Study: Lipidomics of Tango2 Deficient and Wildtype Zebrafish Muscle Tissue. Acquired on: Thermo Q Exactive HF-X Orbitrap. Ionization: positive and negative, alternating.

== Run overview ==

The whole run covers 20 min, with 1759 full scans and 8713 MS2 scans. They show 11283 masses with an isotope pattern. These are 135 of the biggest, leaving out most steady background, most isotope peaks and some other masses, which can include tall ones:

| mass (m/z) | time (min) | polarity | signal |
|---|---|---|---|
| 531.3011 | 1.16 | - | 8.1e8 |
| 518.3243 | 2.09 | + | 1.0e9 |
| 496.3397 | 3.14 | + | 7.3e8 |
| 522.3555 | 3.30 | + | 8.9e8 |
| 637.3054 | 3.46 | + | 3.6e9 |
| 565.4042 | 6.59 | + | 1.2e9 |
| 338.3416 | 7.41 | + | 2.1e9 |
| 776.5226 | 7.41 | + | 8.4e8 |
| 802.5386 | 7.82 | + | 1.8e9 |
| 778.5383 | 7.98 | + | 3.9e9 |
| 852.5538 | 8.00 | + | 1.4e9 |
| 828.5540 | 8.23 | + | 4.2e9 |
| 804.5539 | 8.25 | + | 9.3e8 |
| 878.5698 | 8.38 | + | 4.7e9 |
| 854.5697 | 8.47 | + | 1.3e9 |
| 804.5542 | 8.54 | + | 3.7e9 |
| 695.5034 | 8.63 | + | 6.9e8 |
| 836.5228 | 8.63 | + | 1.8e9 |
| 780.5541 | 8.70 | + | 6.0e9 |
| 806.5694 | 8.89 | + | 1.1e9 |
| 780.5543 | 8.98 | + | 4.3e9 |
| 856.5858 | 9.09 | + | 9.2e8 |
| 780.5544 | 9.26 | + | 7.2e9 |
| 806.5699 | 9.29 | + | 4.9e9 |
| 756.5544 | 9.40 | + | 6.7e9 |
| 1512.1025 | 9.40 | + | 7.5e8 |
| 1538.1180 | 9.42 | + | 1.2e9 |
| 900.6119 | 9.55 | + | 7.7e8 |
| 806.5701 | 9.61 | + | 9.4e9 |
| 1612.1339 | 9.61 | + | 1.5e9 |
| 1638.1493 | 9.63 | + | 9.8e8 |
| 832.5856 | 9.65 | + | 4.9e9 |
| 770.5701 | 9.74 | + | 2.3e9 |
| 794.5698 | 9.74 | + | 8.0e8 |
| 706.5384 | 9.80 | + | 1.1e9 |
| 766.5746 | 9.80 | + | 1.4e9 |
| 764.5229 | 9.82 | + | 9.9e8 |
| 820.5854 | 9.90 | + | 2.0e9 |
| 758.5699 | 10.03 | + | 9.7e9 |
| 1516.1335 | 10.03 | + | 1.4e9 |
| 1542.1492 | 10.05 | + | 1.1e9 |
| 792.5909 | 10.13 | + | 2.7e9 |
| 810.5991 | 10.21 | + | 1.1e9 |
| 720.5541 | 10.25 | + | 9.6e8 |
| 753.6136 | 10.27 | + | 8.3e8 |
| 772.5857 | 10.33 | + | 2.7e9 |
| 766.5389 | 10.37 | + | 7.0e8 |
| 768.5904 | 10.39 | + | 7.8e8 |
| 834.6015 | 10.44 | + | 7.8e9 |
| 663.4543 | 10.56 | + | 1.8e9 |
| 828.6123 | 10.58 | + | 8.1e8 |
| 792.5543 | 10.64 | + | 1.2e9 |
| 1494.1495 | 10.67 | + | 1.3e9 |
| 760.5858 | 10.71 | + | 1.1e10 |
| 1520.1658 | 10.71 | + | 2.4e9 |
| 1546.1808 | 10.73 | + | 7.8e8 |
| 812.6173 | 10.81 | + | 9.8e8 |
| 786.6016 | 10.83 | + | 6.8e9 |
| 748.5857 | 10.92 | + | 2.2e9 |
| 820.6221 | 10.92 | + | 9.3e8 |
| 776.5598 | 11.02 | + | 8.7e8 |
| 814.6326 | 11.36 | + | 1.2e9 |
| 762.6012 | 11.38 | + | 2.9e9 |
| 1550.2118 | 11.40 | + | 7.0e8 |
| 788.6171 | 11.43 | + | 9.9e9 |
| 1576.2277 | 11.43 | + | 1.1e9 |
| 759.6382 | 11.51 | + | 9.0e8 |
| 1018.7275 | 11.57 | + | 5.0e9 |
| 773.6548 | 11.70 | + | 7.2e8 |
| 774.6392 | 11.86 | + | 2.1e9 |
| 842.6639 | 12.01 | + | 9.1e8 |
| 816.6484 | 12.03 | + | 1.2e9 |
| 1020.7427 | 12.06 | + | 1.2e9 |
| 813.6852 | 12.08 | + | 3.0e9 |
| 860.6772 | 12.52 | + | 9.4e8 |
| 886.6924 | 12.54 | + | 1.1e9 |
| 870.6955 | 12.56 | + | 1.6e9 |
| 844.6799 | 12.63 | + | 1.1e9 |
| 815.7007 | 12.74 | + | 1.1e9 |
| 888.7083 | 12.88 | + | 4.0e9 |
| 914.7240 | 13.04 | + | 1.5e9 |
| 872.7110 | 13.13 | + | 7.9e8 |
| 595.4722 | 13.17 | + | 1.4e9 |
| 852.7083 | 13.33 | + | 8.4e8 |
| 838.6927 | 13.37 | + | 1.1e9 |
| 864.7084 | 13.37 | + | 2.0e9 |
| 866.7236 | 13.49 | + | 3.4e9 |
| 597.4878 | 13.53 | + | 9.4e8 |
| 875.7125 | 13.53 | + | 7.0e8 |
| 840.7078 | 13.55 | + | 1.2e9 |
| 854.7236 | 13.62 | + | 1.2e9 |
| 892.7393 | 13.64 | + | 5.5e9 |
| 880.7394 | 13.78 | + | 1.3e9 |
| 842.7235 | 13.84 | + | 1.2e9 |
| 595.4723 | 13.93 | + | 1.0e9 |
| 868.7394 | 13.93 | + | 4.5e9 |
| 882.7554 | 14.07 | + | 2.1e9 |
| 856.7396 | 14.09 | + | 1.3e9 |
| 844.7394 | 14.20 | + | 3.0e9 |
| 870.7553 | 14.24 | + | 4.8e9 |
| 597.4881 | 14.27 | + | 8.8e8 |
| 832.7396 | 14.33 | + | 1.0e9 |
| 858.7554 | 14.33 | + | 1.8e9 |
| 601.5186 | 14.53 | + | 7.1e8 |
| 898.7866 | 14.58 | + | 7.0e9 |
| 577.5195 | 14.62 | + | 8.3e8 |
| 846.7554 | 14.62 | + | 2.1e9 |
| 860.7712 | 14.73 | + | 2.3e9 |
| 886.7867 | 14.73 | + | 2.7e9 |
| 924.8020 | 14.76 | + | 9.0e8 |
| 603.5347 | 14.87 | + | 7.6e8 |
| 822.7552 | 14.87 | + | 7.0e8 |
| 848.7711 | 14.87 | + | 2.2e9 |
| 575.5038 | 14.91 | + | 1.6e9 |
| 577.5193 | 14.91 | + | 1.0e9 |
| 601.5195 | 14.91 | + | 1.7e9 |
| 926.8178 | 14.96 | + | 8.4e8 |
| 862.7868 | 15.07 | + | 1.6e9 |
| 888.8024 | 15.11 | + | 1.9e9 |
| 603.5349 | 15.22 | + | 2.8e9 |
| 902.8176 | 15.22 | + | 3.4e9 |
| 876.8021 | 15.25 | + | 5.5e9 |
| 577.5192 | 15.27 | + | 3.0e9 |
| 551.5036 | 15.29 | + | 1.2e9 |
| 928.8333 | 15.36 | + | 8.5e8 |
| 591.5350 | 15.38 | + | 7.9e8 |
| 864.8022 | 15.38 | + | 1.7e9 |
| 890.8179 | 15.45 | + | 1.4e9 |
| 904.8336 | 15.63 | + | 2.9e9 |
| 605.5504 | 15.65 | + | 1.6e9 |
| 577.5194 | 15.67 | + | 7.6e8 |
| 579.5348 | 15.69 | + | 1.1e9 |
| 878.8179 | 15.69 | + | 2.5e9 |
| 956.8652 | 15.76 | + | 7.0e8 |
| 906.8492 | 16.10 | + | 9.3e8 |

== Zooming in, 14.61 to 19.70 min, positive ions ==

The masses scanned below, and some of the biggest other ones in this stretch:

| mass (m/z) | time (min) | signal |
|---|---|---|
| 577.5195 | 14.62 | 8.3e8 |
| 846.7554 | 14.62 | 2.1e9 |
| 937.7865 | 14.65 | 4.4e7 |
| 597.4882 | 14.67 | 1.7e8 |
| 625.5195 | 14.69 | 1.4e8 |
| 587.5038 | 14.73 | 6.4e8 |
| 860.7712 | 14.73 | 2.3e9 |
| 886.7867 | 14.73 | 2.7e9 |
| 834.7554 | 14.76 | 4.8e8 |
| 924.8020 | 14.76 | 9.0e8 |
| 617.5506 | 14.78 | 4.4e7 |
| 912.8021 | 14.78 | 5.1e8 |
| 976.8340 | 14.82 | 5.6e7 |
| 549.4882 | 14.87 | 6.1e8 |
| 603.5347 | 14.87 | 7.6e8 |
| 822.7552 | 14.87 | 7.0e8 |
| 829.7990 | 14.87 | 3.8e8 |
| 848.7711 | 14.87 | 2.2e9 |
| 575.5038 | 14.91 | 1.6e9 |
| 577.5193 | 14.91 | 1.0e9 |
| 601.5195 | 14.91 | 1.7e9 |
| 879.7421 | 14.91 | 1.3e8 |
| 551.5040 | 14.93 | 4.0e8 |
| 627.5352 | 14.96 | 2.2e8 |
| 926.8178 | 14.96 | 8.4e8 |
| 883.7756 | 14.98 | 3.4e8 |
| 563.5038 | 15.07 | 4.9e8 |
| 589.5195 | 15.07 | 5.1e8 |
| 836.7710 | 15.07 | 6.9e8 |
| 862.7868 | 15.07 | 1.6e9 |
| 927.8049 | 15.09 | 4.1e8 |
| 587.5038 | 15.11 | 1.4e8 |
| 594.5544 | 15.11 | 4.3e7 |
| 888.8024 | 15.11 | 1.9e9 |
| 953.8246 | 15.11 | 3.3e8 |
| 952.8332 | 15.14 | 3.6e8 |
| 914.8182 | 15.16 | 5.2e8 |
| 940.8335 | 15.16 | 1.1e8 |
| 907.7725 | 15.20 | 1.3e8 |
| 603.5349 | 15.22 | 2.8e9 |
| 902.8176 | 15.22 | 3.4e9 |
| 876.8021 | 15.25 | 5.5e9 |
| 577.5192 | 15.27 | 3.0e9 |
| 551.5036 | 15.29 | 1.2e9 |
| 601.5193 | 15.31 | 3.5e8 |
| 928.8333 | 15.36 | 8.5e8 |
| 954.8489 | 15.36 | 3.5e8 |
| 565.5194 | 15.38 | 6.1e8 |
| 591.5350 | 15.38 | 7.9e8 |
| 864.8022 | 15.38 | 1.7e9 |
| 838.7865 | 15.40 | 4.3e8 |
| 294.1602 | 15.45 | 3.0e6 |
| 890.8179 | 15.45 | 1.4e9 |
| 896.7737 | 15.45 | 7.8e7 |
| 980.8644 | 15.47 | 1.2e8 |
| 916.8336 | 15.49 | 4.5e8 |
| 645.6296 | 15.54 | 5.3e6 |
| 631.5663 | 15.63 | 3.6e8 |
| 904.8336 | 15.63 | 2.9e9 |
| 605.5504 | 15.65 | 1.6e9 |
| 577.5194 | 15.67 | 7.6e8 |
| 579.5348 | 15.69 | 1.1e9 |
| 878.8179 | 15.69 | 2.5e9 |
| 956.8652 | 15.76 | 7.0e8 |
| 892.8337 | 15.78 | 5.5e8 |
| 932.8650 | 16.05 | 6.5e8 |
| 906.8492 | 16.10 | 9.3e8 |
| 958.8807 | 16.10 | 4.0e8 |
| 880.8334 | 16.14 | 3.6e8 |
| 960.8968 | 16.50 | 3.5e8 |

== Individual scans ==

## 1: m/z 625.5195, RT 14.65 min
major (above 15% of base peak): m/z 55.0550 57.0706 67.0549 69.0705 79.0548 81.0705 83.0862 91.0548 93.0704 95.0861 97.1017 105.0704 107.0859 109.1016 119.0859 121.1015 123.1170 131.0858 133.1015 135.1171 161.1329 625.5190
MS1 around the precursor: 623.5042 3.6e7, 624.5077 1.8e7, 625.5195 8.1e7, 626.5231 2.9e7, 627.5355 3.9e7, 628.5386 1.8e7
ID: Likely formula C41H70O5 ([M+H-H2O]+, ion C41H69O4+). Likely class: Glycerolipids.
Assigned peaks:
  55.0550 C4H7+
  57.0706 C4H9+
  67.0549 C5H7+
  69.0705 C5H9+
  79.0548 C6H7+
  81.0705 C6H9+
  83.0862 C6H11+
  91.0548 C7H7+
  93.0704 C7H9+
  95.0861 C7H11+
  97.1017 C7H13+
  105.0704 C8H9+
  107.0859 C8H11+
  109.1016 C8H13+
  119.0859 C9H11+
  121.1015 C9H13+
  123.1170 C9H15+
  131.0858 C10H11+
  133.1015 C10H13+
  135.1171 C10H15+
  161.1329 C12H17+
  625.5190 C41H69O4+ (precursor)

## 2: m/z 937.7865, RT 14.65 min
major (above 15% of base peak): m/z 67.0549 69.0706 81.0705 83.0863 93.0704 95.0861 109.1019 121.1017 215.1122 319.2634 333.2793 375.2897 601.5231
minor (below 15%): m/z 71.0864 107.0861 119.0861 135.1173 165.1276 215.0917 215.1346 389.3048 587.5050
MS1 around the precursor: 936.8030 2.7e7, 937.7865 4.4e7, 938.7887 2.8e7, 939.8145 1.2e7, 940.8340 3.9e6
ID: Low-mass fragments fit 135.1173 C10H15+, 121.1017 C9H13+, 119.0861 C9H11+, 109.1019 C8H13+, 107.0861 C8H11+, 95.0861 C7H11+, 93.0704 C7H9+, 83.0863 C6H11+, 81.0705 C6H9+, 71.0864 C5H11+, 69.0706 C5H9+, 67.0549 C5H7+. Formula: undetermined. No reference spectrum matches.

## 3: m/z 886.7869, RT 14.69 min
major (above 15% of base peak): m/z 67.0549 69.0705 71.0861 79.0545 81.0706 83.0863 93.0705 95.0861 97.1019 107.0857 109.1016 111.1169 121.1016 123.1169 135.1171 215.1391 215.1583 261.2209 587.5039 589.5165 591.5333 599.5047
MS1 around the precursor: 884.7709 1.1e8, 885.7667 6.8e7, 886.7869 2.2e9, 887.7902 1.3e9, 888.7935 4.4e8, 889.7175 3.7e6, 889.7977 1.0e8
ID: [M+NH4]+ of TG 53:4, C56H100O6 (rule-based lipid annotation). Sum composition; the individual chains are not resolved.
Assigned peaks:
  67.0549 C5H7+
  69.0705 C5H9+
  71.0861 C5H11+
  79.0545 C6H7+
  81.0706 C6H9+
  83.0863 C6H11+
  93.0705 C7H9+
  95.0861 C7H11+
  97.1019 C7H13+
  107.0857 C8H11+
  109.1016 C8H13+
  111.1169 C8H15+
  121.1016 C9H13+
  123.1169 C9H15+
  135.1171 C10H15+
  587.5039 C38H67O4+
  599.5047 C39H67O4+

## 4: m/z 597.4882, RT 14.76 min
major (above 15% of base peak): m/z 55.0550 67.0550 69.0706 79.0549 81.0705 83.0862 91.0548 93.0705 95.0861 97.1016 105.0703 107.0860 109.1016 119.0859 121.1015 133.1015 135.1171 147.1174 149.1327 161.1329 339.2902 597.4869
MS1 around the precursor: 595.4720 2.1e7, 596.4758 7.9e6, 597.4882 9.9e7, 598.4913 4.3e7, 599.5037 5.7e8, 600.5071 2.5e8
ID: Best ion formula, uncertain: C39H65O4+.
Assigned peaks:
  55.0550 C4H7+
  67.0550 C5H7+
  69.0706 C5H9+
  79.0549 C6H7+
  81.0705 C6H9+
  83.0862 C6H11+
  91.0548 C7H7+
  93.0705 C7H9+
  95.0861 C7H11+
  97.1016 C7H13+
  105.0703 C8H9+
  107.0860 C8H11+
  109.1016 C8H13+
  119.0859 C9H11+
  121.1015 C9H13+
  133.1015 C10H13+
  135.1171 C10H15+
  147.1174 C11H15+
  149.1327 C11H17+
  161.1329 C12H17+
  339.2902 C21H39O3+
  597.4869 C39H65O4+ (precursor)

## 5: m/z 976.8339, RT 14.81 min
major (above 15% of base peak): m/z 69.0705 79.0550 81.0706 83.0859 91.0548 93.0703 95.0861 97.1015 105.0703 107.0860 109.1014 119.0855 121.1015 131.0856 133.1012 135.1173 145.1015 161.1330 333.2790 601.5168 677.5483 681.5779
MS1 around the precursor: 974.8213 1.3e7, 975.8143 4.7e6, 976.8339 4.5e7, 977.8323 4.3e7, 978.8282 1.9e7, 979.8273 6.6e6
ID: Likely formula C63H106O6 ([M+NH4]+, ion C63H110NO6+). Likely class: Glycerolipids.
Assigned peaks:
  69.0705 C5H9+
  79.0550 C6H7+
  81.0706 C6H9+
  83.0859 C6H11+
  91.0548 C7H7+
  93.0703 C7H9+
  95.0861 C7H11+
  97.1015 C7H13+
  105.0703 C8H9+
  107.0860 C8H11+
  109.1014 C8H13+
  119.0855 C9H11+
  121.1015 C9H13+
  131.0856 C10H11+
  133.1012 C10H13+
  135.1173 C10H15+
  145.1015 C11H13+
  161.1330 C12H17+
  333.2790 C22H37O2+

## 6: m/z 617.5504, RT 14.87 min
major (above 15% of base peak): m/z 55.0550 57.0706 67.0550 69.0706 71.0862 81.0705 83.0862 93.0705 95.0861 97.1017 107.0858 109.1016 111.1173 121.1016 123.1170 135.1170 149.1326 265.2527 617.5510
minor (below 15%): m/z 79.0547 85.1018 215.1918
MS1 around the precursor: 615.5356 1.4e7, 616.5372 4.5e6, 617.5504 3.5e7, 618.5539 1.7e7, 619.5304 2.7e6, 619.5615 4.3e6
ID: Best ion formula, uncertain: C40H73O4+.
Assigned peaks:
  55.0550 C4H7+
  57.0706 C4H9+
  67.0550 C5H7+
  69.0706 C5H9+
  71.0862 C5H11+
  79.0547 C6H7+
  81.0705 C6H9+
  83.0862 C6H11+
  85.1018 C6H13+
  93.0705 C7H9+
  95.0861 C7H11+
  97.1017 C7H13+
  107.0858 C8H11+
  109.1016 C8H13+
  111.1173 C8H15+
  121.1016 C9H13+
  123.1170 C9H15+
  135.1170 C10H15+
  149.1326 C11H17+
  265.2527 C18H33O+
  617.5510 C40H73O4+ (precursor)

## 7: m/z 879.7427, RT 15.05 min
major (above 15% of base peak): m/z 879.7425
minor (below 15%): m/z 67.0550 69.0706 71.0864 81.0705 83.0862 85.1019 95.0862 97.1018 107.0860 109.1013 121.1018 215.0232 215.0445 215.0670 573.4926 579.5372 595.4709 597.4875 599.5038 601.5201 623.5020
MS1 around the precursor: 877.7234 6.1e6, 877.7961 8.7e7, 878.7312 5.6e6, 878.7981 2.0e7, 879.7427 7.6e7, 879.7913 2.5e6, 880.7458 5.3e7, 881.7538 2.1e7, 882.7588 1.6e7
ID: Likely formula C55H100O6 ([M+Na]+, ion C55H100NaO6+). Likely class: Glycerolipids. A better scan would help confirm this.
Assigned peaks:
  67.0550 C5H7+
  69.0706 C5H9+
  71.0864 C5H11+
  81.0705 C6H9+
  83.0862 C6H11+
  85.1019 C6H13+
  95.0862 C7H11+
  97.1018 C7H13+
  107.0860 C8H11+
  109.1013 C8H13+
  121.1018 C9H13+
  573.4926 C37H65O4+
  595.4709 C37H64NaO4+
  597.4875 C37H66NaO4+
  623.5020 C39H68NaO4+
  879.7425 C55H100NaO6+ (precursor)

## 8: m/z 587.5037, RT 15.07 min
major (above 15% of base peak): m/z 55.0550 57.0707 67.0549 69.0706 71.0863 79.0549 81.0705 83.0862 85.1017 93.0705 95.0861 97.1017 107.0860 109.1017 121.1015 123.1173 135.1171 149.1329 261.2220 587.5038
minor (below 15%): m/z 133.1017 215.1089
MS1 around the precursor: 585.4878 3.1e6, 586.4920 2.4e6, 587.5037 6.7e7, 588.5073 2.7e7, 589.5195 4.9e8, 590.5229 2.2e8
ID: Best ion formula, uncertain: C38H67O4+.
Assigned peaks:
  55.0550 C4H7+
  57.0707 C4H9+
  67.0549 C5H7+
  69.0706 C5H9+
  71.0863 C5H11+
  79.0549 C6H7+
  81.0705 C6H9+
  83.0862 C6H11+
  85.1017 C6H13+
  93.0705 C7H9+
  95.0861 C7H11+
  97.1017 C7H13+
  107.0860 C8H11+
  109.1017 C8H13+
  121.1015 C9H13+
  123.1173 C9H15+
  133.1017 C10H13+
  135.1171 C10H15+
  149.1329 C11H17+
  261.2220 C18H29O+
  587.5038 C38H67O4+ (precursor)

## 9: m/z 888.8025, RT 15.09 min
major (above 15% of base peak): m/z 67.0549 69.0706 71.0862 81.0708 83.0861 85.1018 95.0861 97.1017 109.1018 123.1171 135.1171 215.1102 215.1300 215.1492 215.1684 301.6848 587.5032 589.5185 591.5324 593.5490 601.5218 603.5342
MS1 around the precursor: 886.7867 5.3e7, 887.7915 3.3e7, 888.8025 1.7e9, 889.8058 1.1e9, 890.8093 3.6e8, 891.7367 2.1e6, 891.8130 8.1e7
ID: Composition C56H106NO6+; not identified further. Likely class: Glycerolipids.
Assigned peaks:
  67.0549 C5H7+
  69.0706 C5H9+
  71.0862 C5H11+
  81.0708 C6H9+
  83.0861 C6H11+
  85.1018 C6H13+
  95.0861 C7H11+
  97.1017 C7H13+
  109.1018 C8H13+
  123.1171 C9H15+
  135.1171 C10H15+
  215.1684 C15H21N+•
  601.5218 C39H69O4+

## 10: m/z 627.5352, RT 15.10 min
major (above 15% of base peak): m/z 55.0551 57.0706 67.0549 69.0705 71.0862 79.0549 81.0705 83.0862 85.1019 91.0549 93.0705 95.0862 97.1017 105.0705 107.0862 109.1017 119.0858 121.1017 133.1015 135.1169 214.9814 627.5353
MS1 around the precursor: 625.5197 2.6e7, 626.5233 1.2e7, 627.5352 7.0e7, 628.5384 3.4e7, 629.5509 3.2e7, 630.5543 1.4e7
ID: Likely formula C41H72O5 ([M+H-H2O]+, ion C41H71O4+). Likely class: Glycerolipids.
Assigned peaks:
  55.0551 C4H7+
  57.0706 C4H9+
  67.0549 C5H7+
  69.0705 C5H9+
  71.0862 C5H11+
  79.0549 C6H7+
  81.0705 C6H9+
  83.0862 C6H11+
  85.1019 C6H13+
  91.0549 C7H7+
  93.0705 C7H9+
  95.0862 C7H11+
  97.1017 C7H13+
  105.0705 C8H9+
  107.0862 C8H11+
  109.1017 C8H13+
  119.0858 C9H11+
  121.1017 C9H13+
  133.1015 C10H13+
  135.1169 C10H15+
  627.5353 C41H71O4+ (precursor)

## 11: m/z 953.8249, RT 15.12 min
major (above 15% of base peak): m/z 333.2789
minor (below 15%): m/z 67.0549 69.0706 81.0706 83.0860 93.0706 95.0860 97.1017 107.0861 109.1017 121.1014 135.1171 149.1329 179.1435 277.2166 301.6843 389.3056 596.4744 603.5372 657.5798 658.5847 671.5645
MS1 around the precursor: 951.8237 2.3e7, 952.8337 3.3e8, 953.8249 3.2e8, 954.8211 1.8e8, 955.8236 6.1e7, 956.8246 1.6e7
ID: Low-mass fragments fit 121.1014 C9H13+, 109.1017 C8H13+, 97.1017 C7H13+, 95.0860 C7H11+, 93.0706 C7H9+, 83.0860 C6H11+, 81.0706 C6H9+, 69.0706 C5H9+, 67.0549 C5H7+. Formula: undetermined. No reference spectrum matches.

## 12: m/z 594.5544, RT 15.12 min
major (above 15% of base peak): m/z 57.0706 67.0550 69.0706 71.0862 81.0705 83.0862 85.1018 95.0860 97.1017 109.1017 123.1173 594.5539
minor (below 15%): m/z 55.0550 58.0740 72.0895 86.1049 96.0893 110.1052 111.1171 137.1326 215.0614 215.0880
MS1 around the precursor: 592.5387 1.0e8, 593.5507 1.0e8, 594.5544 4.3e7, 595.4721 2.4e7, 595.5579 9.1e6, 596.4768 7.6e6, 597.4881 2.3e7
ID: Best ion formula, uncertain: C38H73O4+.

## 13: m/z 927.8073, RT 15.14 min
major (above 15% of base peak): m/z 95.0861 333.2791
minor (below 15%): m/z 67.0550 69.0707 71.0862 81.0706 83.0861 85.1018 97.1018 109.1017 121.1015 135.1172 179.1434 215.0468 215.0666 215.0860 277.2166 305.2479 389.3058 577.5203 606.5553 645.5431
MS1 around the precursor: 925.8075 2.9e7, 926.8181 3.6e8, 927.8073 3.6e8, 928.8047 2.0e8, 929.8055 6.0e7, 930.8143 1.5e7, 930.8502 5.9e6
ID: Low-mass fragments fit 135.1172 C10H15+, 121.1015 C9H13+, 109.1017 C8H13+, 97.1018 C7H13+, 95.0861 C7H11+, 85.1018 C6H13+, 83.0861 C6H11+, 81.0706 C6H9+, 71.0862 C5H11+, 69.0707 C5H9+, 67.0550 C5H7+. Formula: undetermined. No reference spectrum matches.

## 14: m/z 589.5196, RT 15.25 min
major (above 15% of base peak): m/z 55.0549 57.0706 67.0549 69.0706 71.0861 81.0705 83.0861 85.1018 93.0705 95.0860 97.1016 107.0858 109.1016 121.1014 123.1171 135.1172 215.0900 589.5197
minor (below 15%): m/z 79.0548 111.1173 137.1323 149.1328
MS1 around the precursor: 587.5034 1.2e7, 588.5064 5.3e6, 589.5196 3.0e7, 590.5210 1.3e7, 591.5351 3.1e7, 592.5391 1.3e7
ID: Likely formula C38H70O5 ([M+H-H2O]+, ion C38H69O4+). Likely class: Glycerolipids.
Assigned peaks:
  55.0549 C4H7+
  57.0706 C4H9+
  67.0549 C5H7+
  69.0706 C5H9+
  71.0861 C5H11+
  79.0548 C6H7+
  81.0705 C6H9+
  83.0861 C6H11+
  85.1018 C6H13+
  93.0705 C7H9+
  95.0860 C7H11+
  97.1016 C7H13+
  107.0858 C8H11+
  109.1016 C8H13+
  111.1173 C8H15+
  121.1014 C9H13+
  123.1171 C9H15+
  135.1172 C10H15+
  137.1323 C10H17+
  149.1328 C11H17+
  589.5197 C38H69O4+ (precursor)

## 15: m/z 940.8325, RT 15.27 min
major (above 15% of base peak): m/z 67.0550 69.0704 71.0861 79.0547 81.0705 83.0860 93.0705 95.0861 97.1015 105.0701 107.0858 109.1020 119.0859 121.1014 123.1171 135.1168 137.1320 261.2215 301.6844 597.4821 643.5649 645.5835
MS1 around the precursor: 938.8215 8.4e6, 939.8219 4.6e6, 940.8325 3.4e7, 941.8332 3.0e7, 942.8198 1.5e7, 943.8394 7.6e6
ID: Best ion formula, uncertain: C60H110NO6+.
Assigned peaks:
  67.0550 C5H7+
  69.0704 C5H9+
  71.0861 C5H11+
  79.0547 C6H7+
  81.0705 C6H9+
  83.0860 C6H11+
  93.0705 C7H9+
  95.0861 C7H11+
  97.1015 C7H13+
  105.0701 C8H9+
  107.0858 C8H11+
  109.1020 C8H13+
  119.0859 C9H11+
  121.1014 C9H13+
  123.1171 C9H15+
  135.1168 C10H15+
  261.2215 C18H29O+
  645.5835 C42H77O4+

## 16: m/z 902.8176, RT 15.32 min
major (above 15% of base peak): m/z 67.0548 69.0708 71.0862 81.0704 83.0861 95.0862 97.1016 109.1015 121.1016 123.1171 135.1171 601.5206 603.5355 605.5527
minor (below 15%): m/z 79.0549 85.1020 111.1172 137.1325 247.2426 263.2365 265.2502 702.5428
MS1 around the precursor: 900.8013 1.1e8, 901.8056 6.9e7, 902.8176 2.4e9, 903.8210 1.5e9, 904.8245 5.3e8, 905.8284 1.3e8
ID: [M+NH4]+ of TG 54:3, C57H104O6 (rule-based lipid annotation).
Assigned peaks:
  67.0548 C5H7+
  69.0708 C5H9+
  71.0862 C5H11+
  79.0549 C6H7+
  81.0704 C6H9+
  83.0861 C6H11+
  85.1020 C6H13+
  95.0862 C7H11+
  97.1016 C7H13+
  109.1015 C8H13+
  111.1172 C8H15+
  121.1016 C9H13+
  123.1171 C9H15+
  135.1171 C10H15+
  137.1325 C10H17+
  247.2426 C18H31+
  601.5206 C39H69O4+
  603.5355 C39H71O4+
  605.5527 C39H73O4+

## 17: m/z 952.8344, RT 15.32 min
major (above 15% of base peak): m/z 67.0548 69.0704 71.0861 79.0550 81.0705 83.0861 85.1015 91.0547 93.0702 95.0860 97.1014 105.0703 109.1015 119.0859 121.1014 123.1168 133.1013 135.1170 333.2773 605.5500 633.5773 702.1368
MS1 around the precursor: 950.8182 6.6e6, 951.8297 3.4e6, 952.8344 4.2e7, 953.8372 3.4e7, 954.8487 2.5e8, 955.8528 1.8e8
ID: Composition C61H110NO6+; not identified further. Likely class: Glycerolipids.
Assigned peaks:
  67.0548 C5H7+
  69.0704 C5H9+
  71.0861 C5H11+
  79.0550 C6H7+
  81.0705 C6H9+
  83.0861 C6H11+
  85.1015 C6H13+
  91.0547 C7H7+
  93.0702 C7H9+
  95.0860 C7H11+
  97.1014 C7H13+
  105.0703 C8H9+
  109.1015 C8H13+
  119.0859 C9H11+
  121.1014 C9H13+
  123.1168 C9H15+
  133.1013 C10H13+
  135.1170 C10H15+

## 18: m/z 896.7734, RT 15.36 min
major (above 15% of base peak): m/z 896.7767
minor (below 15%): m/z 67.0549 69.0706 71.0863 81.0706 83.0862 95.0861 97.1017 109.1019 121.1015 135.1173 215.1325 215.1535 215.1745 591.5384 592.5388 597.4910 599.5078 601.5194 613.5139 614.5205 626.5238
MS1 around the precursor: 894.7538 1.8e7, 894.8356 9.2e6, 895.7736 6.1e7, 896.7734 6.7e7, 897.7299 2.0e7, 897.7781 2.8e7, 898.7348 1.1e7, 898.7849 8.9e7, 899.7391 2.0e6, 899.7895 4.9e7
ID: Best ion formula, uncertain: C56H104NaO6+.

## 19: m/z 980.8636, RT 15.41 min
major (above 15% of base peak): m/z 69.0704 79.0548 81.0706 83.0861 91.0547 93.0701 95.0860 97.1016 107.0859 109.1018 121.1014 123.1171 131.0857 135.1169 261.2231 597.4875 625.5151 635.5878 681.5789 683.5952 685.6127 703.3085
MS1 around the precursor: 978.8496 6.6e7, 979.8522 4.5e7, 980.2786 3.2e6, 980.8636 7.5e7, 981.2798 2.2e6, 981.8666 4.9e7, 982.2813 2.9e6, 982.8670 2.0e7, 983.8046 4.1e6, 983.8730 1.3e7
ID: Composition C63H114NO6+; not identified further. Likely class: Glycerolipids. A better scan would help confirm this.
Assigned peaks:
  69.0704 C5H9+
  79.0548 C6H7+
  81.0706 C6H9+
  83.0861 C6H11+
  91.0547 C7H7+
  93.0701 C7H9+
  95.0860 C7H11+
  97.1016 C7H13+
  107.0859 C8H11+
  109.1018 C8H13+
  121.1014 C9H13+
  123.1171 C9H15+
  131.0857 C10H11+
  135.1169 C10H15+
  261.2231 C18H29O+

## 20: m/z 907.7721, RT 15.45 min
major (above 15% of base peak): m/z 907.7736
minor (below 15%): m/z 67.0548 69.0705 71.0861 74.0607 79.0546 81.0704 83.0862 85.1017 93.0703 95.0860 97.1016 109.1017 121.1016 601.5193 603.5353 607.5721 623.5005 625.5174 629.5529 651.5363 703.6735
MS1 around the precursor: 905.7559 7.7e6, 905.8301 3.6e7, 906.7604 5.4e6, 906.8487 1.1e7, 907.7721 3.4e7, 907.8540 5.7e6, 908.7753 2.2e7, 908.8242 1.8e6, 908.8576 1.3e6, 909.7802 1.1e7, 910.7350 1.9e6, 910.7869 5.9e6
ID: Appears at about the same time as scan 16, and the two masses fit one molecule, C57H104O6, as [M+NH4]+ there and [M+Na]+ here. So this ion is probably C57H104NaO6+.
Assigned peaks:
  67.0548 C5H7+
  69.0705 C5H9+
  71.0861 C5H11+
  79.0546 C6H7+
  81.0704 C6H9+
  83.0862 C6H11+
  85.1017 C6H13+
  93.0703 C7H9+
  95.0860 C7H11+
  97.1016 C7H13+
  109.1017 C8H13+
  121.1016 C9H13+
  625.5174 C39H70NaO4+
  651.5363 C41H72NaO4+
  703.6735 C48H88NaO+
  907.7736 C57H104NaO6+ (precursor)

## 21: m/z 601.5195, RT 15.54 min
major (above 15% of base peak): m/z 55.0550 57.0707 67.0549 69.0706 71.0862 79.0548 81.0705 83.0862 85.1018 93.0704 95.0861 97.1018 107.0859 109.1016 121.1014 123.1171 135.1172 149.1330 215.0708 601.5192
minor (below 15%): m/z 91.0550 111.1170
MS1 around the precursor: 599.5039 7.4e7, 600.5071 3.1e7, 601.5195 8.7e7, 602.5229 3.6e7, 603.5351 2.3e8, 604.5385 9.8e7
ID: Likely formula C39H70O5 ([M+H-H2O]+, ion C39H69O4+). Likely class: Glycerolipids.
Assigned peaks:
  55.0550 C4H7+
  57.0707 C4H9+
  67.0549 C5H7+
  69.0706 C5H9+
  71.0862 C5H11+
  79.0548 C6H7+
  81.0705 C6H9+
  83.0862 C6H11+
  85.1018 C6H13+
  91.0550 C7H7+
  93.0704 C7H9+
  95.0861 C7H11+
  97.1018 C7H13+
  107.0859 C8H11+
  109.1016 C8H13+
  111.1170 C8H15+
  121.1014 C9H13+
  123.1171 C9H15+
  135.1172 C10H15+
  149.1330 C11H17+
  601.5192 C39H69O4+ (precursor)

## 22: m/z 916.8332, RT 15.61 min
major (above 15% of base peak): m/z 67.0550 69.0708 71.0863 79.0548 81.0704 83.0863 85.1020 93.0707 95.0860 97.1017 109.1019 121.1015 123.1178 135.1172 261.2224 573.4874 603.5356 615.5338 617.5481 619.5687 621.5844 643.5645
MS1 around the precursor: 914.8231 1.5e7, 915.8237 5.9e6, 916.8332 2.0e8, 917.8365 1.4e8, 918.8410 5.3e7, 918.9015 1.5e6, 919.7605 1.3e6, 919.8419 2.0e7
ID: triacylglycerol; TG 55:3; C58H106O6; [M+NH4]+.
Assigned peaks:
  67.0550 C5H7+
  69.0708 C5H9+
  71.0863 C5H11+
  79.0548 C6H7+
  81.0704 C6H9+
  83.0863 C6H11+
  85.1020 C6H13+
  93.0707 C7H9+
  95.0860 C7H11+
  97.1017 C7H13+
  109.1019 C8H13+
  121.1015 C9H13+
  123.1178 C9H15+
  135.1172 C10H15+
  261.2224 C18H29O+
  603.5356 C39H71O4+
  619.5687 C40H75O4+
  621.5844 C40H77O4+

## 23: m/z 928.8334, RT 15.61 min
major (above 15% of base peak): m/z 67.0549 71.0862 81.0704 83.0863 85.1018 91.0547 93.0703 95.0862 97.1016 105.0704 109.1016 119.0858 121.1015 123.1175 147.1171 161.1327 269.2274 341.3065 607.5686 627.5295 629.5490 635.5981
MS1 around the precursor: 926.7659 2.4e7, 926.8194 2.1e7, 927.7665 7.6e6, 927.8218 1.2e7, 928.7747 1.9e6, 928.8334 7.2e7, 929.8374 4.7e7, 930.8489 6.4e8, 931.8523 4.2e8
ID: triacylglycerol; TG 56:4; C59H106O6; [M+NH4]+.
Assigned peaks:
  67.0549 C5H7+
  71.0862 C5H11+
  81.0704 C6H9+
  83.0863 C6H11+
  85.1018 C6H13+
  91.0547 C7H7+
  93.0703 C7H9+
  95.0862 C7H11+
  97.1016 C7H13+
  105.0704 C8H9+
  109.1016 C8H13+
  119.0858 C9H11+
  121.1015 C9H13+
  123.1175 C9H15+
  147.1171 C11H15+
  161.1327 C12H17+
  269.2274 C20H29+
  341.3065 C21H41O3+
  607.5686 C39H75O4+
  635.5981 C41H79O4+

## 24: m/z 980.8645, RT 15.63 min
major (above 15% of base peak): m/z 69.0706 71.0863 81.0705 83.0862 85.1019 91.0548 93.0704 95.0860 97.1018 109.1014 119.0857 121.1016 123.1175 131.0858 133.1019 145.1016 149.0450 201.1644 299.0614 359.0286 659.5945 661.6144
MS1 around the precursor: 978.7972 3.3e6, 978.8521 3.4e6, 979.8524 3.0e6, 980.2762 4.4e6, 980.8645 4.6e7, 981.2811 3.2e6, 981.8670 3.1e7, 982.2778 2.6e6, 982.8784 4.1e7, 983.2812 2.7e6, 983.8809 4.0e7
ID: Best ion formula, uncertain: C63H114NO6+.
Assigned peaks:
  69.0706 C5H9+
  71.0863 C5H11+
  81.0705 C6H9+
  83.0862 C6H11+
  85.1019 C6H13+
  91.0548 C7H7+
  93.0704 C7H9+
  95.0860 C7H11+
  97.1018 C7H13+
  109.1014 C8H13+
  119.0857 C9H11+
  121.1016 C9H13+
  123.1175 C9H15+
  131.0858 C10H11+
  133.1019 C10H13+
  145.1016 C11H13+
  149.0450 C5H9O5+
  201.1644 C15H21+
  661.6144 C43H81O4+

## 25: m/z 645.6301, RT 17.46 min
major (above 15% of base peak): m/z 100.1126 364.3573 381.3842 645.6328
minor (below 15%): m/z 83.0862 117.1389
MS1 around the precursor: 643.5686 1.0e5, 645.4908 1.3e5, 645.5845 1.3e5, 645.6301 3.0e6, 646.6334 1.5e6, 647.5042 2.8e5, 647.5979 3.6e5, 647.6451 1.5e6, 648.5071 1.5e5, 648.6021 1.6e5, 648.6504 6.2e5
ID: Tentatively N-[6-[[(Z)-octadec-9-enoyl]amino]hexyl]octadec-9-enamide, CCCCCCCCC=CCCCCCCCC(=O)NCCCCCCNC(=O)CCCCCCCC=CCCCCCCCC or a related isomer (C42H80N2O2, [M+H]+).
Possible structures for C42H80N2O2 [M+H]+ (probability):
  N-[6-[[(Z)-octadec-9-enoyl]amino]hexyl]octadec-9-enamide, CCCCCCCCC=CCCCCCCCC(=O)NCCCCCCNC(=O)CCCCCCCC=CCCCCCCCC, p=44%
  something else, p=56%
Assigned peaks:
  100.1126 C6H14N+
  117.1389 C6H17N2+
  381.3842 C24H49N2O+
  645.6328 C42H81N2O2+ (precursor)

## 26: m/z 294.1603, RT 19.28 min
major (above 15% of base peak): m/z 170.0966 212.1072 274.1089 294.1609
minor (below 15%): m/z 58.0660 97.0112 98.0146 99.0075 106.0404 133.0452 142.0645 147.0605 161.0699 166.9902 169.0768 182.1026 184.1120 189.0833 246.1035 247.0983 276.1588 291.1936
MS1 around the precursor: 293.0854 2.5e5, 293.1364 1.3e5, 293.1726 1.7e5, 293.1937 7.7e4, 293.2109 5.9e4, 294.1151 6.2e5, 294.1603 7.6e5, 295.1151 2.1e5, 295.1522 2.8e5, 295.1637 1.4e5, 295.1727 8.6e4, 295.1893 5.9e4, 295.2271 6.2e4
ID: Tentatively ondansetron, Cc1nccn1CC1CCc2c(c3ccccc3n2C)C1=O (C18H19N3O, [M+H]+). Likely class: Indoles and derivatives.
Possible structures for C18H19N3O [M+H]+ (probability):
  ondansetron, Cc1nccn1CC1CCc2c(c3ccccc3n2C)C1=O, p=51%
  Cc1nccn1CC1(C)CCC(=O)c2c1[nH]c1ccccc21, p=4%
  something else, p=45%
Assigned peaks:
  58.0660 C3H8N+
  169.0768 C11H9N2+
  170.0966 C12H12N+
  184.1120 C13H14N+
  212.1072 C14H14NO+
  246.1035 C16H12N3+
  294.1609 C18H20N3O+ (precursor)

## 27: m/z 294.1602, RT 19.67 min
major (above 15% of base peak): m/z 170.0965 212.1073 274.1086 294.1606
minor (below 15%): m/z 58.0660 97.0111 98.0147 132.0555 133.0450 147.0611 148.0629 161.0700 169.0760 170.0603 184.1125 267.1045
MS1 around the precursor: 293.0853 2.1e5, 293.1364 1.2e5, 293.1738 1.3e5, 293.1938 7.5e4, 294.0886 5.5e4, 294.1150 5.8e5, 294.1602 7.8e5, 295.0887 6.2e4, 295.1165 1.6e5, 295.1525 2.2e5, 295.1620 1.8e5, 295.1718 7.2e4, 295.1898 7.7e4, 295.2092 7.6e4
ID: Tentatively ondansetron, Cc1nccn1CC1CCc2c(c3ccccc3n2C)C1=O (C18H19N3O, [M+H]+). Likely class: Indoles and derivatives.
Possible structures for C18H19N3O [M+H]+ (probability):
  ondansetron, Cc1nccn1CC1CCc2c(c3ccccc3n2C)C1=O, p=51%
  Cc1nccn1CC1(C)CCC(=O)c2c1[nH]c1ccccc21, p=4%
  something else, p=45%
Assigned peaks:
  132.0555 C7H6N3+
  169.0760 C11H9N2+
  170.0965 C12H12N+
  184.1125 C13H14N+
  212.1073 C14H14NO+
  294.1606 C18H20N3O+ (precursor)

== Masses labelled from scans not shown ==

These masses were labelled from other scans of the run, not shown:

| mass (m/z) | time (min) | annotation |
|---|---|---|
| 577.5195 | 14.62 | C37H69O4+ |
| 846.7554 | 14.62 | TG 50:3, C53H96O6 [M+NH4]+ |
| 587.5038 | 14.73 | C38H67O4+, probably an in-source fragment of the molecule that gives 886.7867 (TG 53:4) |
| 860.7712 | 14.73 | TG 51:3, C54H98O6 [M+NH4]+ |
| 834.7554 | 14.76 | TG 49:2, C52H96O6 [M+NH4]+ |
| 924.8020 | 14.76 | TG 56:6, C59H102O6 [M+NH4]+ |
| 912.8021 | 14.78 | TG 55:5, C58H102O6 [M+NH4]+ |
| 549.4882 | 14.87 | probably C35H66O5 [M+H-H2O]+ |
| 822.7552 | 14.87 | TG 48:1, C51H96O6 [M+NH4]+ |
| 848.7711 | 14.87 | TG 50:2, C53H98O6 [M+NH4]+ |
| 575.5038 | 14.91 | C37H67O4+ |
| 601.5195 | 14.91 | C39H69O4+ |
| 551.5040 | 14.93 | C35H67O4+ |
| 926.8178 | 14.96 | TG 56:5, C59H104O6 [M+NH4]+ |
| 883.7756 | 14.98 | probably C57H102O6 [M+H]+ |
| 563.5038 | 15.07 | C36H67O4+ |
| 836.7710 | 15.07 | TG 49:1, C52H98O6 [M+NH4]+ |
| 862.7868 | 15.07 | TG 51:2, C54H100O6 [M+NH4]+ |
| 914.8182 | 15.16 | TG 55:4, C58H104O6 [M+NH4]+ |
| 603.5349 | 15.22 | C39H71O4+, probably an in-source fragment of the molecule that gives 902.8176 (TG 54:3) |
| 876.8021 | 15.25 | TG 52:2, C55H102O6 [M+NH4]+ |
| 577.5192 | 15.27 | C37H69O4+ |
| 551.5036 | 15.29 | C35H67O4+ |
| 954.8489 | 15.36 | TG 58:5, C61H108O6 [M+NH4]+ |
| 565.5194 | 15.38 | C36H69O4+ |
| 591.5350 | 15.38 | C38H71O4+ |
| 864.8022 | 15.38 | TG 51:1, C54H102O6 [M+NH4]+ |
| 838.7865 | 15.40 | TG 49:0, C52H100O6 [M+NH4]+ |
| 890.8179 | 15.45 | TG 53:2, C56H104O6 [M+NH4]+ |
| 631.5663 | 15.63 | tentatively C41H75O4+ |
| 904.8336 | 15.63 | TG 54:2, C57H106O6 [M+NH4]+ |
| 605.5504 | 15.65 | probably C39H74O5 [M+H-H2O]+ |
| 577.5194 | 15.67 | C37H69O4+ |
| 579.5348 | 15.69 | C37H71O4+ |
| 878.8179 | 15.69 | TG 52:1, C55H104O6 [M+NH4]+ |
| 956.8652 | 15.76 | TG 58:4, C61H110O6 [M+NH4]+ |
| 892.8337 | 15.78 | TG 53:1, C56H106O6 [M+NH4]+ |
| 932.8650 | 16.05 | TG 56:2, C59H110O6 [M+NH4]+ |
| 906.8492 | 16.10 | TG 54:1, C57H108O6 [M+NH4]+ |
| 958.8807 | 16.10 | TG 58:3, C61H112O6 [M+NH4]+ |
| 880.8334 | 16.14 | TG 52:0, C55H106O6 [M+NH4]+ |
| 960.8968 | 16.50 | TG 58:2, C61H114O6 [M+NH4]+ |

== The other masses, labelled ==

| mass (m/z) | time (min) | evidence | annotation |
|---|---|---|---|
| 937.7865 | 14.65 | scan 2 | unknown |
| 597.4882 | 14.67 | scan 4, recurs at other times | tentatively C39H65O4+ (perhaps background, or a peak's tail) |
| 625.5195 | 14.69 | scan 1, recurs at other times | probably C41H70O5 [M+H-H2O]+ (perhaps background, or a peak's tail) |
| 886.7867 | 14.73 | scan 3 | TG 53:4, C56H100O6 [M+NH4]+ |
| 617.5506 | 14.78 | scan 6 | tentatively C40H73O4+ |
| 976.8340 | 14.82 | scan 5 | probably C63H106O6 [M+NH4]+ |
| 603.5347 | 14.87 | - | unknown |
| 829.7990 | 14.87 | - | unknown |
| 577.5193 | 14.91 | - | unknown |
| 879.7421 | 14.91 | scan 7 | probably C55H100O6 [M+Na]+ |
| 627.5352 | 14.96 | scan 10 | probably C41H72O5 [M+H-H2O]+ |
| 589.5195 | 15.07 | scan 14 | probably C38H70O5 [M+H-H2O]+ |
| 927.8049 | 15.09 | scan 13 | unknown |
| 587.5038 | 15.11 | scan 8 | tentatively C38H67O4+ |
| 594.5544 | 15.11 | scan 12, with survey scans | probably an isotope peak of 593.5508 |
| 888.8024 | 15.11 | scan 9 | C56H106NO6+ |
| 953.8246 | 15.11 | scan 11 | unknown |
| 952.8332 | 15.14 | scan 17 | C61H110NO6+ |
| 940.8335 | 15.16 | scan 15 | tentatively C60H110NO6+ |
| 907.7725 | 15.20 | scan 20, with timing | probably [M+Na]+ of the molecule that gives 902.8176 (TG 54:3) |
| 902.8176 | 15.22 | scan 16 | TG 54:3, C57H104O6 [M+NH4]+ |
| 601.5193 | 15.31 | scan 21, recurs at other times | probably C39H70O5 [M+H-H2O]+ (perhaps background, or a peak's tail) |
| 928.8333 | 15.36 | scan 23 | TG 56:4, C59H106O6 [M+NH4]+ |
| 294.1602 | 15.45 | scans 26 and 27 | tentatively ondansetron, C18H19N3O [M+H]+ |
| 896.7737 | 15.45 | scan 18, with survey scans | probably an isotope peak of 895.7728 |
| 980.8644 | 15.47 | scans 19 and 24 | probably C63H114NO6+ |
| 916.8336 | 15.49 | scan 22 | TG 55:3, C58H106O6 [M+NH4]+ |
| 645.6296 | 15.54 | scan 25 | tentatively N-[6-[[(Z)-octadec-9-enoyl]amino]hexyl]octadec-9-enamide or an isomer, C42H80N2O2 [M+H]+, usually a lab contaminant |

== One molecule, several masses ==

- At 14.73 min, 2 masses probably come from one molecule, TG 53:4 (C56H100O6): 886.7867 [M+NH4]+ and 587.5038 fragment.
- At 15.22 min, 3 masses probably come from one molecule, TG 54:3 (C57H104O6): 902.8176 [M+NH4]+, 907.7725 [M+Na]+ and 603.5349 fragment.